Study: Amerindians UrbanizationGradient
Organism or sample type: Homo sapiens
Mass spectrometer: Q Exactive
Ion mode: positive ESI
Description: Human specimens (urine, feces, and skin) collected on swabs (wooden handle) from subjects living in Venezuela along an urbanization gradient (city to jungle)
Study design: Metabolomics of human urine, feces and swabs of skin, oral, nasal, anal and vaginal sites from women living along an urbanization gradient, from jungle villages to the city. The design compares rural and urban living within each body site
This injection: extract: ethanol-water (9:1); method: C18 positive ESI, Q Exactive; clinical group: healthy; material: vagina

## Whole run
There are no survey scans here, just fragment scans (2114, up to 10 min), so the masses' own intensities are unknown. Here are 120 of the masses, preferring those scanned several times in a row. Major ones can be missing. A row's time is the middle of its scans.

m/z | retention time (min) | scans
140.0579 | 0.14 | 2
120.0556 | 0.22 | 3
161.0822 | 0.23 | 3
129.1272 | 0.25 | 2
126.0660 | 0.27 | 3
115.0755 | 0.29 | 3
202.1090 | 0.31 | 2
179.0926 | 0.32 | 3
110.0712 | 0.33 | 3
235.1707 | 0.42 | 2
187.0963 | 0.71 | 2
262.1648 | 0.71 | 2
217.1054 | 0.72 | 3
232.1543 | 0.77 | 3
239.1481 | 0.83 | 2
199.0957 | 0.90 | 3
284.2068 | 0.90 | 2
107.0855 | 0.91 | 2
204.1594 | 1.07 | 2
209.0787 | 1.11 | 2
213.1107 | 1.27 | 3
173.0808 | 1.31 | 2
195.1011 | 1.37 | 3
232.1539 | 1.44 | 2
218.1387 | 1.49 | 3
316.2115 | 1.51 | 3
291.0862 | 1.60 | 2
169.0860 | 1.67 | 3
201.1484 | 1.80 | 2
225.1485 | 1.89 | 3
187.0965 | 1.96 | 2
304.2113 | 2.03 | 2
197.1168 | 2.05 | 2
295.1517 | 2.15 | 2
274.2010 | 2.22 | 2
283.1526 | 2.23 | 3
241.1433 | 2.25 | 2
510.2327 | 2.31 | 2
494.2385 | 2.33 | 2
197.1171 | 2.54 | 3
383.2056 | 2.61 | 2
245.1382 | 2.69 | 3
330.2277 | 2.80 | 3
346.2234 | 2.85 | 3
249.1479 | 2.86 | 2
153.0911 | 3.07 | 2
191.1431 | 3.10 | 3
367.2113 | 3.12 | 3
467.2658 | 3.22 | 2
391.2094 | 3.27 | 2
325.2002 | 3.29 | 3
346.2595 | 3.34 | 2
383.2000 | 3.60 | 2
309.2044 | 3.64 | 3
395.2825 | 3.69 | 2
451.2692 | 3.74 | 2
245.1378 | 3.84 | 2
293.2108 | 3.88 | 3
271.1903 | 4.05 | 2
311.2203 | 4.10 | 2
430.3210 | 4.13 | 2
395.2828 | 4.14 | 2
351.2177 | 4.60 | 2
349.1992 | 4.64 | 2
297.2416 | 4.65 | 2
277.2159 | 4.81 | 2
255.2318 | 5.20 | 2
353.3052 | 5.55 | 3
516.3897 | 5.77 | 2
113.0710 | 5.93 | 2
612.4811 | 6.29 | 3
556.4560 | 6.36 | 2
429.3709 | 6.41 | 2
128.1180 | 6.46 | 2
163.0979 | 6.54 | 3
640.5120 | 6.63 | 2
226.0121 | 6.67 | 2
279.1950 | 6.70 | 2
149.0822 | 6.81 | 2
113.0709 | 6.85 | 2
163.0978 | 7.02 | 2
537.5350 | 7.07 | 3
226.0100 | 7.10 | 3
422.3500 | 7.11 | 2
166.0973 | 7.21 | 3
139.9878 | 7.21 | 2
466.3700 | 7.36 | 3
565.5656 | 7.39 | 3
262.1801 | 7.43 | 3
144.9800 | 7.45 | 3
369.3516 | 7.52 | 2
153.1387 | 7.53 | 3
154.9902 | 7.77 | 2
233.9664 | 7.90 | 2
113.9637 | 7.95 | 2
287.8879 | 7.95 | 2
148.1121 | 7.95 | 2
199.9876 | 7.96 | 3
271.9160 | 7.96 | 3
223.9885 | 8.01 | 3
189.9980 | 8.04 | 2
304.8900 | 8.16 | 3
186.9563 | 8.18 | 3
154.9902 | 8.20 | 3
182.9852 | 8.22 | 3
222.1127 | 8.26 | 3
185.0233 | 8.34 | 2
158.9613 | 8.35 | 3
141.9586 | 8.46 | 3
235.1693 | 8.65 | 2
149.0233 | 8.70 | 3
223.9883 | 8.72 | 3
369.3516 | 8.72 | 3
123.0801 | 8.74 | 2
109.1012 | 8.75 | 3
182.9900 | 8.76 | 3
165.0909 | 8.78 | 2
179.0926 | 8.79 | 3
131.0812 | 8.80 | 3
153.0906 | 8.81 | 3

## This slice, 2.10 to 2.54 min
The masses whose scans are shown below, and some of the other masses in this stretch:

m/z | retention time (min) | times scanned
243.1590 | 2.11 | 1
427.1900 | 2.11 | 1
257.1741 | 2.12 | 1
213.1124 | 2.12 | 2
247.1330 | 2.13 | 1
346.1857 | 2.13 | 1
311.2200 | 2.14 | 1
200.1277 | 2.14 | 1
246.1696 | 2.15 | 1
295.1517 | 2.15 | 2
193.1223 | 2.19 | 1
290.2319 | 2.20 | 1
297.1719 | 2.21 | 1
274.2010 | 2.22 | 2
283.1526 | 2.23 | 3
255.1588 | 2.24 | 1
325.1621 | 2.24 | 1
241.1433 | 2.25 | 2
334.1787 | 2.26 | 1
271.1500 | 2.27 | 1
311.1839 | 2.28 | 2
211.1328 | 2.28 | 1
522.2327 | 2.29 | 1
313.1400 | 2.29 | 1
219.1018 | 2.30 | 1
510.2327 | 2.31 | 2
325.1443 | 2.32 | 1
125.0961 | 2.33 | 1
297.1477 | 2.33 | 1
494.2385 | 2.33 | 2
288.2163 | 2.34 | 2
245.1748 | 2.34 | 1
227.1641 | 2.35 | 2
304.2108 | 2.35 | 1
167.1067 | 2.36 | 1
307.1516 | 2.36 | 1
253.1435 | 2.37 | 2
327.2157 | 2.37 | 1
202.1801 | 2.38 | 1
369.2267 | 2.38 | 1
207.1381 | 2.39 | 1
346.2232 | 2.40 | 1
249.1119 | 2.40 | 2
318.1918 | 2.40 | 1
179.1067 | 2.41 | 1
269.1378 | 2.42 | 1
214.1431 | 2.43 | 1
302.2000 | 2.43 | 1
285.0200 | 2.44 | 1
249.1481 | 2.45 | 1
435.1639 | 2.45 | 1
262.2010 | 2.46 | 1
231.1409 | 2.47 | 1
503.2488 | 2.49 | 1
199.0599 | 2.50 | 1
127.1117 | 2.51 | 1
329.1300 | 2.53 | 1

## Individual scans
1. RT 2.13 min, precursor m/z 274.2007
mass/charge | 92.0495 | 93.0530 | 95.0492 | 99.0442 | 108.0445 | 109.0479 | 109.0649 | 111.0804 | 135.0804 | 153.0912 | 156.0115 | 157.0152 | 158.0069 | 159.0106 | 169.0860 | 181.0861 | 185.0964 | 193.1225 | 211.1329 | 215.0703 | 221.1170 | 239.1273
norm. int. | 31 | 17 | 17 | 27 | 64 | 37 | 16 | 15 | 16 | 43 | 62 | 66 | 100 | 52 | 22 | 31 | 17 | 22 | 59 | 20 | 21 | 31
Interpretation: Ion formula probably C14H28NO4+. A better scan would help confirm this. Some main peaks are unassigned, so the spectrum may be mixed.

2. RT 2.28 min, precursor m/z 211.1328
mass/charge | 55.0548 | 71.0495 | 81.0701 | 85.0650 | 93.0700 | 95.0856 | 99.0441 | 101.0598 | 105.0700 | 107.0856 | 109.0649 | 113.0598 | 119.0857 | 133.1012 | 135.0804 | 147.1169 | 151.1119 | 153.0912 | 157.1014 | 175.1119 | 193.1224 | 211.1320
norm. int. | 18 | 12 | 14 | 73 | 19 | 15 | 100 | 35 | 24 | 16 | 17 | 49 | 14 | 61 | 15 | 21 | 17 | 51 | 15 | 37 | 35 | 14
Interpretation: Composition C12H19O3+; not identified further. Estimated probability 1.00.

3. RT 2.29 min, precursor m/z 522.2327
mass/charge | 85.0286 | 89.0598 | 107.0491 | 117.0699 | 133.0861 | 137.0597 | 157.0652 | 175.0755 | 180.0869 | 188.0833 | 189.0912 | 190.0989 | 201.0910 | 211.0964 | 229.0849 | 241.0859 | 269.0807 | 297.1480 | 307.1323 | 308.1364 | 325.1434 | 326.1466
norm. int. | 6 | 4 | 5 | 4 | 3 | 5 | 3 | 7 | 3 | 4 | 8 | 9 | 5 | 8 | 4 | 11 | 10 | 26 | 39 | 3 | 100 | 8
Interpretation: C26H36NO10+; most likely C26H32O10 as [M+NH4]+. No structure assigned. Estimated probability 0.96.

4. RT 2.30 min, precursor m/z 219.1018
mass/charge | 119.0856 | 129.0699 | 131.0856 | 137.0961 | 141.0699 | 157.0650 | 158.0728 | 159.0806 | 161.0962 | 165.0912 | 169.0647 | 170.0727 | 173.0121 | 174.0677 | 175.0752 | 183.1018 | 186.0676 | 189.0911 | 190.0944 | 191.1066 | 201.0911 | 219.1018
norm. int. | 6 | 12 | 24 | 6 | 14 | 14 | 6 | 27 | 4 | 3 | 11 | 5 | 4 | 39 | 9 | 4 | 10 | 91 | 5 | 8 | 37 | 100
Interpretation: Composition C13H15O3+; not identified further. Estimated probability 1.00.

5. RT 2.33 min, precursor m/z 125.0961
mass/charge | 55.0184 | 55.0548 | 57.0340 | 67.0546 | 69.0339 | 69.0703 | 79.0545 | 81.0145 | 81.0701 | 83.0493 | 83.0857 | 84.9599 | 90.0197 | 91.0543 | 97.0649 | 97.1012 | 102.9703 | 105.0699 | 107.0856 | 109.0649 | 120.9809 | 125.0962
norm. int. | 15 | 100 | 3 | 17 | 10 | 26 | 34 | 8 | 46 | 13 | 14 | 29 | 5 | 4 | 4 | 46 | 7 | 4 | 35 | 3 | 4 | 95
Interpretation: Composition C8H13O+; not identified further. Possibly formed in the source. Estimated probability 1.00.

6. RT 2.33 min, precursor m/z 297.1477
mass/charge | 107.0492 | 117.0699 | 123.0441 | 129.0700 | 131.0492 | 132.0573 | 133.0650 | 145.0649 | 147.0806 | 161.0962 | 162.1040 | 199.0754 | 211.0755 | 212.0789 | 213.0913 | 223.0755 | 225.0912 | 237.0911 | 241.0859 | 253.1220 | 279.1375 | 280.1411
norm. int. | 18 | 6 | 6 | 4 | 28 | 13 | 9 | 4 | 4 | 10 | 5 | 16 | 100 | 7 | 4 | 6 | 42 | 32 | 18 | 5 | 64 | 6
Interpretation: C19H21O3+; most likely C19H20O3 as [M+H]+. No structure assigned. Estimated probability 0.98.
Ranked candidates for C19H20O3 [M+H]+: 6% Acerogenin L, O=C1CCCCc2ccc(cc2)Oc2cc(ccc2O)CC1 | 4% Oc1ccc2cc1Oc1ccc(cc1)CCC(O)CCC=C2 (in silico) | 90% none of these

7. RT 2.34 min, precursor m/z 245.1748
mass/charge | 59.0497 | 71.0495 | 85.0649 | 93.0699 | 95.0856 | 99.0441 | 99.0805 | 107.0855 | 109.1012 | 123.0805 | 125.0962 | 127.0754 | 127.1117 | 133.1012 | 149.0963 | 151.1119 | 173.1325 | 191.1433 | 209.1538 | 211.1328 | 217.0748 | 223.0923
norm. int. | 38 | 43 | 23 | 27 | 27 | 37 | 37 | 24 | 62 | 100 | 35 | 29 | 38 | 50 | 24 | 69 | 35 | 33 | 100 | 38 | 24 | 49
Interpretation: C13H25O4+; most likely C13H24O4 as [M+H]+. No structure assigned. Estimated probability 0.95.

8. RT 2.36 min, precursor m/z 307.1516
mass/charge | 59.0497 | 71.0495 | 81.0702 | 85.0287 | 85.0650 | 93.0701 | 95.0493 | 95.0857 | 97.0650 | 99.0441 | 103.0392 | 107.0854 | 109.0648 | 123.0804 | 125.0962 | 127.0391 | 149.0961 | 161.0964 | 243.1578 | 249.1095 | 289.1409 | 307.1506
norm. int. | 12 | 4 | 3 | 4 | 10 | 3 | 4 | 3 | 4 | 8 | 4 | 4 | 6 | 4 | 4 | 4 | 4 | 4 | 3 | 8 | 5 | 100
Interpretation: C15H24NaO5+; most likely C15H24O5 as [M+Na]+. No structure assigned. Estimated probability 0.96.

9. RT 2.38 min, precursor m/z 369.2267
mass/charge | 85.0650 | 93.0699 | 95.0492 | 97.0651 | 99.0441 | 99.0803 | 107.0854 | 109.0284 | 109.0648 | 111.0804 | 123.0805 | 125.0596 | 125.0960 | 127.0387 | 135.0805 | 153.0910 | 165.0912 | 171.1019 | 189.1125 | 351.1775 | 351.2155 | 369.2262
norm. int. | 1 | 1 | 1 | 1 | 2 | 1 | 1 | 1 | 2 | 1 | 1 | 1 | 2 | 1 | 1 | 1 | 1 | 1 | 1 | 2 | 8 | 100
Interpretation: The ion is best explained as C20H33O6+.

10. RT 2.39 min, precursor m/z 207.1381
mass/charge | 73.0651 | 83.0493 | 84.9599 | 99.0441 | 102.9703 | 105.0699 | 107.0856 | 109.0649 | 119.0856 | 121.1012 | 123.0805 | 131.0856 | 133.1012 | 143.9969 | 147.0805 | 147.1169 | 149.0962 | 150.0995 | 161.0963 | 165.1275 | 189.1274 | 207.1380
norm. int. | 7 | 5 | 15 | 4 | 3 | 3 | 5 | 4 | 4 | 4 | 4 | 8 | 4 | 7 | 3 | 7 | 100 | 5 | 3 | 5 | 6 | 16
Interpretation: Composition C13H19O2+; not identified further. Possibly formed in the source. Estimated probability 1.00.

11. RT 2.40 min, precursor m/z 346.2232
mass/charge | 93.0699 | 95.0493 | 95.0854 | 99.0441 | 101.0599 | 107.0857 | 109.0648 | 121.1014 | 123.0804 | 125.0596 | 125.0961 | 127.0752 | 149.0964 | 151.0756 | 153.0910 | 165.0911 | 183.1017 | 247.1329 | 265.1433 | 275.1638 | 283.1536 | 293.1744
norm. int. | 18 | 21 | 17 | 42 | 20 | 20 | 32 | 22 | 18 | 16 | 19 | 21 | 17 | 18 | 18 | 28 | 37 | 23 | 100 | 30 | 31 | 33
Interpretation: C17H32NO6+; most likely C17H28O6 as [M+NH4]+. No structure assigned. Estimated probability 0.95.

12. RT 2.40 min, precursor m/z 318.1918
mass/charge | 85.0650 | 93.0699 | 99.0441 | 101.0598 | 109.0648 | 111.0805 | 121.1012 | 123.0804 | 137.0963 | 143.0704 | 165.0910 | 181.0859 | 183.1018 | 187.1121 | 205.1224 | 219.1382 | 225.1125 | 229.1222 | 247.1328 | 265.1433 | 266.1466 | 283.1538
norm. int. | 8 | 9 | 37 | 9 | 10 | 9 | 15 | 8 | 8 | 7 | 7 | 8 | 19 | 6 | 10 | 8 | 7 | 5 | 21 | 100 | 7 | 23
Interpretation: C15H28NO6+; most likely C15H24O6 as [M+NH4]+. No structure assigned. Estimated probability 0.99.

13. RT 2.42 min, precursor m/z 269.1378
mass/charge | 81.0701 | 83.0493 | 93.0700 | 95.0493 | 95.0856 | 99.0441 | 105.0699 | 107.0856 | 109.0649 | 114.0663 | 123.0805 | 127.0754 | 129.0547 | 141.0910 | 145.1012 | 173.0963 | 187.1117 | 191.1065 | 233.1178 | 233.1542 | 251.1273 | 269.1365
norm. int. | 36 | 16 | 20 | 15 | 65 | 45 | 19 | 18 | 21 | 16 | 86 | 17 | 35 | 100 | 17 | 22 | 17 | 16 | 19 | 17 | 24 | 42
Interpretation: Composition C14H21O5+; not identified further. Estimated probability 1.00.

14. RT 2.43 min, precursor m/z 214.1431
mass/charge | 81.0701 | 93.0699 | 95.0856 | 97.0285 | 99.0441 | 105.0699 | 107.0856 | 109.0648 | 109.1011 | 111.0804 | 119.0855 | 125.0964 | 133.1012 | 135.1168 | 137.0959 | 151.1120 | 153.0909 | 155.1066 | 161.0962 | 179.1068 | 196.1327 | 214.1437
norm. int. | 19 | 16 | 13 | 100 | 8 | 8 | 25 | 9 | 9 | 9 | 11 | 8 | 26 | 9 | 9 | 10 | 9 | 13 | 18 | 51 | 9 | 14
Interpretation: Composition C11H20NO3+; not identified further. Estimated probability 1.00.

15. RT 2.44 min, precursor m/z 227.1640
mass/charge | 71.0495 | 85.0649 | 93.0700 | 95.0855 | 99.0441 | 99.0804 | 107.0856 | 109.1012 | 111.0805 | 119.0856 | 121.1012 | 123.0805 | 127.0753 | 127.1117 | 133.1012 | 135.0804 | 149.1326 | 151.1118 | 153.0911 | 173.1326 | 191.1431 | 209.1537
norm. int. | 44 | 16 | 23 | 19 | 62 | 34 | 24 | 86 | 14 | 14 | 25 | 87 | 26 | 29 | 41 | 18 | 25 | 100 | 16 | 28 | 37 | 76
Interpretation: Level 3: related to the [M+H]+ ion of 7-methylidene-10-oxo-4-propan-2-ylundec-5-enoic acid, C=C(C=CC(CCC(=O)O)C(C)C)CCC(C)=O, with -C2H2 (-26.0157 Da). (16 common, 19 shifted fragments) Likely C13H22O3, observed as [M+H]+. The formula is firmer than the structure.

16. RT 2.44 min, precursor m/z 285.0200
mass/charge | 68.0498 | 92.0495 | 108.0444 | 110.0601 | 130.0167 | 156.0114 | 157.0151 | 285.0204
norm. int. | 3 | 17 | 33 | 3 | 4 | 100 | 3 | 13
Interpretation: Neutral formula C10H9ClN4O2S ([M+H]+); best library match Sulfachloropyridazine, SMILES Nc1ccc(S(=O)(=O)Nc2ccc(Cl)nn2)cc1. Ambiguous: Sulfaclozine (Nc1ccc(S(=O)(=O)Nc2cncc(Cl)n2)cc1) fits too. Belongs to Benzene and substituted derivatives.

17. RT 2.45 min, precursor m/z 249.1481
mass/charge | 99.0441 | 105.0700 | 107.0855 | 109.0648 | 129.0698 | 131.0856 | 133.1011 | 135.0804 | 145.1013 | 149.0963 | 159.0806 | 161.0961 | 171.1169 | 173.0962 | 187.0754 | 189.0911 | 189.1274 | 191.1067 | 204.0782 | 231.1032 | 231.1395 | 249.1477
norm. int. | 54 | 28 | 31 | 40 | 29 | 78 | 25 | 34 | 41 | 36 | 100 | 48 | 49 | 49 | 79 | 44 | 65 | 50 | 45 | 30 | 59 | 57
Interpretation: Composition C15H21O3+; not identified further. Estimated probability 1.00.

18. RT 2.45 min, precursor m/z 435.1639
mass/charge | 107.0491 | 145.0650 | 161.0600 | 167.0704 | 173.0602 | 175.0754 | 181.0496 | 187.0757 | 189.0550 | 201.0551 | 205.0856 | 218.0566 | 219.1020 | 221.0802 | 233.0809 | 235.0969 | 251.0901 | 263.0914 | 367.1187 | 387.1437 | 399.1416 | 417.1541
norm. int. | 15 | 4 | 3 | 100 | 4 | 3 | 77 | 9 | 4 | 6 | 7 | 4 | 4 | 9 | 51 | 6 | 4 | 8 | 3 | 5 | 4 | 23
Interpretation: C22H27O9+; most likely C22H26O9 as [M+H]+. No structure assigned. Estimated probability 1.00. Likely class: Furanoid lignans.
Ranked candidates for C22H26O9 [M+H]+: 45% Ciwujiatone, COc1cc(C(=O)C2COC(c3cc(OC)c(O)c(OC)c3)C2CO)cc(OC)c1O | 3% COc1cc(C2OCC3C2COC3(O)c2cc(OC)c(O)c(OC)c2)cc(OC)c1O (in silico) | 52% none of these

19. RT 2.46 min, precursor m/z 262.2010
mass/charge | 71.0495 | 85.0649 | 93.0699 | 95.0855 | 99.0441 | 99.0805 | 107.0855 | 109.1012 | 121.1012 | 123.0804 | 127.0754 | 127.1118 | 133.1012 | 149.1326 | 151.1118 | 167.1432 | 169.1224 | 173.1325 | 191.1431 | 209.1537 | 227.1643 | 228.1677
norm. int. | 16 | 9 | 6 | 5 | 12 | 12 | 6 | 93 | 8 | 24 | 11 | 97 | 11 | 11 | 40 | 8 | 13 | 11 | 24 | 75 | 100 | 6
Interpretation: C13H28NO4+; most likely C13H24O4 as [M+NH4]+. No structure assigned. Estimated probability 0.99.
Ranked candidates for C13H24O4 [M+NH4]+: 11% CC(=O)CCC(O)C1(C)CCC(C(C)(C)O)O1 | 89% none of these

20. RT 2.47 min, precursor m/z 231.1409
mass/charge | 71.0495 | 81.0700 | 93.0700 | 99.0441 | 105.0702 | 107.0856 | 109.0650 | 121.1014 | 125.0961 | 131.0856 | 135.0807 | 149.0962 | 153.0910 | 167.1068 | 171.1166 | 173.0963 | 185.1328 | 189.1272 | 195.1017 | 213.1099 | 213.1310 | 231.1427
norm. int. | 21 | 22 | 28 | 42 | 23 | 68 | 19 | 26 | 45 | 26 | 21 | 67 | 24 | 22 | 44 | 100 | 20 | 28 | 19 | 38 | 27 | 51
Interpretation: Neutral losses: H2O to 213.1310. Ion formula probably C12H23O2S+. This spectrum alone may not be enough to confirm it. Estimated probability 0.81.
Ranked candidates for C12H24O3S [M+H-H2O]+: 14% C[S+]([O-])CCCCCCCCCCC(=O)O (in silico) | 86% none of these

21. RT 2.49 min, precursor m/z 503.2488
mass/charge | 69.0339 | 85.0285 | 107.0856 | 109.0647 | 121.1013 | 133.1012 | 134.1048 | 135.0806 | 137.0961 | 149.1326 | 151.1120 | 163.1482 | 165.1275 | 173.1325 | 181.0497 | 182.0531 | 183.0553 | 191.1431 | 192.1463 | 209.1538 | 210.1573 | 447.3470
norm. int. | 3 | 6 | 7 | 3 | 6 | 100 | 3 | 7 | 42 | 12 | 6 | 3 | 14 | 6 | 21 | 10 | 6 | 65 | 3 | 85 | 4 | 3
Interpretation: Composition C24H39O11+; not identified further. Estimated probability 1.00. Likely class: Fatty Acyls.

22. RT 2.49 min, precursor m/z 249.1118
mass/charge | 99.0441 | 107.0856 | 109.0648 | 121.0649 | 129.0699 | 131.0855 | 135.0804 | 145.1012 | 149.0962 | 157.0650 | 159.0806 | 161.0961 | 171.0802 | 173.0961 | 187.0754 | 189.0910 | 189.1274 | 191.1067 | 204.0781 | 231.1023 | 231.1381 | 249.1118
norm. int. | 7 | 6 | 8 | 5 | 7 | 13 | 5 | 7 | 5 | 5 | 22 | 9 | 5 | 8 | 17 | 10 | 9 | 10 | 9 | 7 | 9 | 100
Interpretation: Composition C14H17O4+; not identified further. Estimated probability 1.00.

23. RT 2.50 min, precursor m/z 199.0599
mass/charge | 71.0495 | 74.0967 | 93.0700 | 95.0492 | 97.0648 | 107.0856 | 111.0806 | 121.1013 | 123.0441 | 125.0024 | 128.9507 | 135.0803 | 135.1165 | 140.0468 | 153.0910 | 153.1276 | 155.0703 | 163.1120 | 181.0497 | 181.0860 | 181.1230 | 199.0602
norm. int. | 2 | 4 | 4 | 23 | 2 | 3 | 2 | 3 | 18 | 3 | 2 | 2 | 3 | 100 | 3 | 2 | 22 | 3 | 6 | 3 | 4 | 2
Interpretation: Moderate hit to Syringic acid, c1(O)c(OC)cc(C(=O)O)cc1OC; C9H10O5 as [M+H]+. The formula is firmer than the structure. Belongs to Benzenoids > Benzene and substituted derivatives.

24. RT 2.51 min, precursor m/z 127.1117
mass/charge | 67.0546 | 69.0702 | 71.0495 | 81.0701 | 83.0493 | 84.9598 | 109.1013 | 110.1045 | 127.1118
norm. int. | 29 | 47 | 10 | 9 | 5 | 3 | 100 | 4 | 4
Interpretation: Composition C8H15O+; not identified further. Estimated probability 1.00.

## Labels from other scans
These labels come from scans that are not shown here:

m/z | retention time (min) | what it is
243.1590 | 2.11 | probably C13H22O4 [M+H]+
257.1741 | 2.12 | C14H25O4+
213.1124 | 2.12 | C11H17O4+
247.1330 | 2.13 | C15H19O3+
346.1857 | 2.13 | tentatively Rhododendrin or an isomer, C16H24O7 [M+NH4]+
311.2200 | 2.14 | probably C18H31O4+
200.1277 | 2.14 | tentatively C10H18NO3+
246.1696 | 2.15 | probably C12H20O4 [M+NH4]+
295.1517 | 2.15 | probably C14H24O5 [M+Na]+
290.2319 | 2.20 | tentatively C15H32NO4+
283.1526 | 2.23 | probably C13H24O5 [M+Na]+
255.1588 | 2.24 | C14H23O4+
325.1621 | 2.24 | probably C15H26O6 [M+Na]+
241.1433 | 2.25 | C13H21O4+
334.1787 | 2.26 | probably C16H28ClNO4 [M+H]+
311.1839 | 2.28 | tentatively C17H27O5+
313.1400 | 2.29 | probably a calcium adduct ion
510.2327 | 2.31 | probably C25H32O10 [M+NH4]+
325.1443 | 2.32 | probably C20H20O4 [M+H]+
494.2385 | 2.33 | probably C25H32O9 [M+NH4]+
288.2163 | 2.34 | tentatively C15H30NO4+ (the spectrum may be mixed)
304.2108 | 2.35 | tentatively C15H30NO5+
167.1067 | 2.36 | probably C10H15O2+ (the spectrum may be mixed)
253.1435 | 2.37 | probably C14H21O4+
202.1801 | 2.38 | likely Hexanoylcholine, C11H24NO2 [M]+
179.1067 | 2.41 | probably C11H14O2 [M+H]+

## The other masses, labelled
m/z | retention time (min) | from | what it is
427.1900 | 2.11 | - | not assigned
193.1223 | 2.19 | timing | probably [M+H-2H2O]+ of the molecule that gives 246.1696 (C12H20O4)
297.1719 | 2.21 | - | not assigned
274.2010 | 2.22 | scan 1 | tentatively C14H28NO4+ (the spectrum may be mixed)
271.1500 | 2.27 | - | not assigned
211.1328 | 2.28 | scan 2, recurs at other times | C12H19O3+ (perhaps background, or a peak's tail)
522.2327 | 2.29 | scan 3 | probably C26H32O10 [M+NH4]+
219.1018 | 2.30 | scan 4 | C13H15O3+
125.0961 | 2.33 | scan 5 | C8H13O+
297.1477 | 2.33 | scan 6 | probably C19H20O3 [M+H]+
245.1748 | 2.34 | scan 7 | probably C13H24O4 [M+H]+
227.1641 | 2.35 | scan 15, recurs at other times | probably C13H22O3 [M+H]+ (perhaps background, or a peak's tail)
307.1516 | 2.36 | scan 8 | probably C15H24O5 [M+Na]+
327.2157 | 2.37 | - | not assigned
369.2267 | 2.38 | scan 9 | C20H33O6+
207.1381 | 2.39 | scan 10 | C13H19O2+
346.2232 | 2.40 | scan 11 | probably C17H28O6 [M+NH4]+
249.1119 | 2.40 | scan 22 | C14H17O4+
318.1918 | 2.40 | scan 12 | probably C15H24O6 [M+NH4]+
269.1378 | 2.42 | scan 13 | C14H21O5+
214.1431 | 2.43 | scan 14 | C11H20NO3+
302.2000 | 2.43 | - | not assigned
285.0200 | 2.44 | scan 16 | putatively Sulfachloropyridazine or an isomer, C10H9ClN4O2S [M+H]+, often an added standard
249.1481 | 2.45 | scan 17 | C15H21O3+
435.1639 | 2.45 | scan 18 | probably C22H26O9 [M+H]+
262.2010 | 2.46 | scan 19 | probably C13H24O4 [M+NH4]+
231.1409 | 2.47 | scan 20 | tentatively C12H23O2S+
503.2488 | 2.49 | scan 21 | C24H39O11+
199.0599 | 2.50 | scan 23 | tentatively Syringic acid or an isomer, C9H10O5 [M+H]+
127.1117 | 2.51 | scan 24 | C8H15O+
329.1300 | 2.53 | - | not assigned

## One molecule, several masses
- At 2.15 min, 2 masses probably come from one molecule, C12H20O4: 246.1696 [M+NH4]+ and 193.1223 [M+H-2H2O]+.